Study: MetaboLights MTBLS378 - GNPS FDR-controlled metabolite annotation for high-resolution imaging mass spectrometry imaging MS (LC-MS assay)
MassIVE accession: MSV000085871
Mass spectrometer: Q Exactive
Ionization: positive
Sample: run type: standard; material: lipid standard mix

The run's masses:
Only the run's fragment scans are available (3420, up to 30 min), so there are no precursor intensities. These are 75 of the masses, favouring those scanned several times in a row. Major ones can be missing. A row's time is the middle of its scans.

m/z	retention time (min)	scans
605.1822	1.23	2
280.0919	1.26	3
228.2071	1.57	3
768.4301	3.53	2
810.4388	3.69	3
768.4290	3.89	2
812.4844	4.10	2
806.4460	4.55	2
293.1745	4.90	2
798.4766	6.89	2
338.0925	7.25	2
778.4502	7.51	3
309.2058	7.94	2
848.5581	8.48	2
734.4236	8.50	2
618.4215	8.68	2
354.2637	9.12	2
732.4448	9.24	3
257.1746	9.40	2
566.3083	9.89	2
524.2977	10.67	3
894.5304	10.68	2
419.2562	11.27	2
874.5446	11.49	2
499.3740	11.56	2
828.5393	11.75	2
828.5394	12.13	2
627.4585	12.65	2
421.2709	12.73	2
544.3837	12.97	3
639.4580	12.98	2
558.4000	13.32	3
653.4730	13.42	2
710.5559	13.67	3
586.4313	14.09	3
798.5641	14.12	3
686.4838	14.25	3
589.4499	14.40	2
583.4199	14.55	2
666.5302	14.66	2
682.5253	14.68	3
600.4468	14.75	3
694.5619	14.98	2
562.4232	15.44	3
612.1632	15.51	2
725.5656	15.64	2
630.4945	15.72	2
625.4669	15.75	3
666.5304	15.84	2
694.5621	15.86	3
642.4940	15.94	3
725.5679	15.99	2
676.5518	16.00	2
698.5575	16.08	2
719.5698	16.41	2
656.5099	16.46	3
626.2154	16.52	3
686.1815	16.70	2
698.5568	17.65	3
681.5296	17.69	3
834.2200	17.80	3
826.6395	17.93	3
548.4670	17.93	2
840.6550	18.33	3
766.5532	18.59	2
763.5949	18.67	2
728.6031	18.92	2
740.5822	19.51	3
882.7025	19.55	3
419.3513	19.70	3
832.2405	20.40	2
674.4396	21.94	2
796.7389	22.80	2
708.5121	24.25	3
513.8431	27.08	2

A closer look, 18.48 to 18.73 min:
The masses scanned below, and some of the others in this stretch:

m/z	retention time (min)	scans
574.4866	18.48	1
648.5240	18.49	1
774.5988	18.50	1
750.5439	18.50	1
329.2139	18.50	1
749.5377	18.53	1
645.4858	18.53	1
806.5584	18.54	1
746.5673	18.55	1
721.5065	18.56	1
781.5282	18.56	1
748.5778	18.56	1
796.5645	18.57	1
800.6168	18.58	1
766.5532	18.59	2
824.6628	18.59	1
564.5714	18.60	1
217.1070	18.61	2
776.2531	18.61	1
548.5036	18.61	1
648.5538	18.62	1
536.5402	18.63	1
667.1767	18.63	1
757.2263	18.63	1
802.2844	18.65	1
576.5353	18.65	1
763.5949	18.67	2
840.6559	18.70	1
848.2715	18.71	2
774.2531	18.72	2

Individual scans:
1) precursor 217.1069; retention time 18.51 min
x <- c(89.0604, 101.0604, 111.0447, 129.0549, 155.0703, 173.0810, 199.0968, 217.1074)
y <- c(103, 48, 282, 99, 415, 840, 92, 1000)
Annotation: C10H17O5+; most likely C10H16O5 as [M+H]+. No structure assigned. A better scan would help confirm this.
Ranked candidates for C10H16O5 [M+H]+:
Lactone G (AA-DEG), O=C1CCCCC(=O)OCCOCCO1 45%
something else 55%
Assigned peaks:
217.1074: precursor
199.0968: C10H15O4+ (loss of H2O)
173.0810: C8H13O4+ (loss of C2H4O)
155.0703: C8H11O3+ (loss of C2H6O2)
129.0549: C6H9O3+ (loss of C4H8O2)
111.0447: C6H7O2+
101.0604: C5H9O2+
89.0604: C4H9O2+

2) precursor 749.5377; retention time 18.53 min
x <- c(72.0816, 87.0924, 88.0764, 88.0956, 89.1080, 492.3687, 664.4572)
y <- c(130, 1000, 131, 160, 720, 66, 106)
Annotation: Tentative composition C42H78KO8+. Another ion of the same compound would help confirm this. Much of the strong signal is not assigned to this ion.

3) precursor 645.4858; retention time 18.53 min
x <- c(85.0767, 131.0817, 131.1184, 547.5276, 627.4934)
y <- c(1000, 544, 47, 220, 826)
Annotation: Fragments with one fitting formula: 131.0817 C5H11N2O2+, 85.0767 C4H9N2+.

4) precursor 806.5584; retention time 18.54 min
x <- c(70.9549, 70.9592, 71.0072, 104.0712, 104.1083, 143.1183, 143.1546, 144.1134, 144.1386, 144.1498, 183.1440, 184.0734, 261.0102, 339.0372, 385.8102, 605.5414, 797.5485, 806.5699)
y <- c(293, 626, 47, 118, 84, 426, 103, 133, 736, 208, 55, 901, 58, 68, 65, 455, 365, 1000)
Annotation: Fragments with one fitting formula: 144.1498 C7H18N3+, 144.1386 C8H18NO+, 144.1134 C6H14N3O+, 143.1546 C8H19N2+, 143.1183 C7H15N2O+, 104.0712 C4H10NO2+.

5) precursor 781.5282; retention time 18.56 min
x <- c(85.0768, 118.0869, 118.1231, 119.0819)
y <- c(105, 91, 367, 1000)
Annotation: Fragments with one fitting formula: 119.0819 C4H11N2O2+, 118.1231 C6H16NO+, 118.0869 C5H12NO2+, 85.0768 C4H9N2+.

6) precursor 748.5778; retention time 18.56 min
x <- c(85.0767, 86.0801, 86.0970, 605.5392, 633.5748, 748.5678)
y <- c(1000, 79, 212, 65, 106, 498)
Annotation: Fragments with one fitting formula: 86.0970 C5H12N+, 85.0767 C4H9N2+. Commonly read as 86.0970 (leucine or isoleucine immonium), though other structures fit.

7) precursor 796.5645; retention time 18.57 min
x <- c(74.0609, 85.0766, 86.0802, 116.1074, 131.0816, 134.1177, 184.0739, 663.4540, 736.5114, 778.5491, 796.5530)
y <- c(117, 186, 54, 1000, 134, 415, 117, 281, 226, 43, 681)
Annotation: Fragments with one fitting formula: 134.1177 C6H16NO2+, 131.0816 C5H11N2O2+, 116.1074 C6H14NO+, 85.0766 C4H9N2+.

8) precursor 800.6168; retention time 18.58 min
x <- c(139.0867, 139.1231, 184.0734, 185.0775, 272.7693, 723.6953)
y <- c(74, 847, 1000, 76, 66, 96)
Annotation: Tentative composition C45H87NO8P+.

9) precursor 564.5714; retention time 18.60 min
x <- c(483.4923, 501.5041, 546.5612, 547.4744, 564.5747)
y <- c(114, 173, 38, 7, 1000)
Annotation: The ion is best explained as C37H74NO2+.
Assigned peaks:
564.5747: precursor
546.5612: C37H72NO+ (loss of H2O)
501.5041: C35H65O+
483.4923: C35H63+

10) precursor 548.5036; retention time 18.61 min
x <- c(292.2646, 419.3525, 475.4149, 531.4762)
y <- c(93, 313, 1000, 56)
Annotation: Likely Irganox 1076, CCCCCCCCCCCCCCCCCCOC(=O)CCc1cc(C(C)(C)C)c(O)c(C(C)(C)C)c1 or a close isomer (C35H62O3, [M+NH4]+).
Assigned peaks:
531.4762: C35H63O3+ (loss of NH3)
475.4149: C31H55O3+ (loss of C4H11N)
419.3525: C27H47O3+
292.2646: C19H34NO+

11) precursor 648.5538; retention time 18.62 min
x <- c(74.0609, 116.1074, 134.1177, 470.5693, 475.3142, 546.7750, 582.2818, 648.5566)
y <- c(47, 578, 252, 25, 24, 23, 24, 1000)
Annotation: Fragments with one fitting formula: 134.1177 C6H16NO2+, 116.1074 C6H14NO+, 74.0609 C3H8NO+.

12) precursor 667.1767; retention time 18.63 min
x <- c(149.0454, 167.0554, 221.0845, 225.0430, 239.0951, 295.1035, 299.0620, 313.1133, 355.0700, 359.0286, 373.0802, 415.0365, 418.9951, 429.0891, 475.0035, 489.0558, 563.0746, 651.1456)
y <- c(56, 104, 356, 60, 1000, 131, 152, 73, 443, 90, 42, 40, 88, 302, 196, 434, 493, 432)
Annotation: Reads as siloxane background ion.

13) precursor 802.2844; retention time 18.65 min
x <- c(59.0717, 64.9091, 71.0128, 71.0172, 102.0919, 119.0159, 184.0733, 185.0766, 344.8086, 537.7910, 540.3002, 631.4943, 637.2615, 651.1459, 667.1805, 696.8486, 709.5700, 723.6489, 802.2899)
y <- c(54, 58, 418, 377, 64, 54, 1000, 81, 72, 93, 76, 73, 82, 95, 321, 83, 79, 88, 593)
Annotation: Fragments with one fitting formula: 102.0919 C5H12NO+, 71.0128 C3H3O2+.

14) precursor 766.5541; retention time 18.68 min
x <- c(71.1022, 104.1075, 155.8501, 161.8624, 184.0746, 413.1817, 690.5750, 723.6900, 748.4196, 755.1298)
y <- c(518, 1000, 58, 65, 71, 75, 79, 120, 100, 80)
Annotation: Tentative composition C42H82KNO6P+. Another ion of the same compound would help confirm this.
Assigned peaks:
104.1075: C5H14NO+

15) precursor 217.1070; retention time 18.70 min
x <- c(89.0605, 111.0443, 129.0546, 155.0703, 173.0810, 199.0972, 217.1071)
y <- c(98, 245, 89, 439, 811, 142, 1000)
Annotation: Tentative composition C10H17O5+. A better scan would help confirm this.
Ranked candidates for C10H16O5 [M+H]+:
Lactone G (AA-DEG), O=C1CCCCC(=O)OCCOCCO1 45%
something else 55%
Assigned peaks:
217.1071: precursor
199.0972: C10H15O4+ (loss of H2O)
173.0810: C8H13O4+ (loss of C2H4O)
155.0703: C8H11O3+ (loss of C2H6O2)
129.0546: C6H9O3+ (loss of C4H8O2)
111.0443: C6H7O2+
89.0605: C4H9O2+

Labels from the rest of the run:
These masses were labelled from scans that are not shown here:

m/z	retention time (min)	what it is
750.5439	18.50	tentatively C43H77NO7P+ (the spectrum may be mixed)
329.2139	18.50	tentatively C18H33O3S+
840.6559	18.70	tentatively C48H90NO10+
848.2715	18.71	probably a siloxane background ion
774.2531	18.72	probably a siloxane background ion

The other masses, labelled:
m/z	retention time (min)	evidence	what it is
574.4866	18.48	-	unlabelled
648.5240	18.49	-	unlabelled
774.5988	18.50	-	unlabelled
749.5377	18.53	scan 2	tentatively C42H78KO8+ (the spectrum may be mixed)
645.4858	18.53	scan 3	unlabelled
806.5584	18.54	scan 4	unlabelled
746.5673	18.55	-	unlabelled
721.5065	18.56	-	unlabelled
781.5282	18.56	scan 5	unlabelled
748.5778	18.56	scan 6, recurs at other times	unlabelled (perhaps background, or a peak's tail)
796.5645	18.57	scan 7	unlabelled
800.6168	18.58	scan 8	tentatively C45H87NO8P+
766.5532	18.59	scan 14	tentatively C42H82KNO6P+
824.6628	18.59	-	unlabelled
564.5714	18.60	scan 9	C37H74NO2+
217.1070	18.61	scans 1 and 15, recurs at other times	probably C10H16O5 [M+H]+ (perhaps background, or a peak's tail)
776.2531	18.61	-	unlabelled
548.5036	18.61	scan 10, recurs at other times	likely Irganox 1076 or an isomer, C35H62O3 [M+NH4]+, usually a lab contaminant (perhaps background, or a peak's tail)
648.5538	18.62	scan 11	unlabelled
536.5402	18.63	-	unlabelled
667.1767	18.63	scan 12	probably a siloxane background ion
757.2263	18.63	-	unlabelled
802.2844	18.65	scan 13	unlabelled
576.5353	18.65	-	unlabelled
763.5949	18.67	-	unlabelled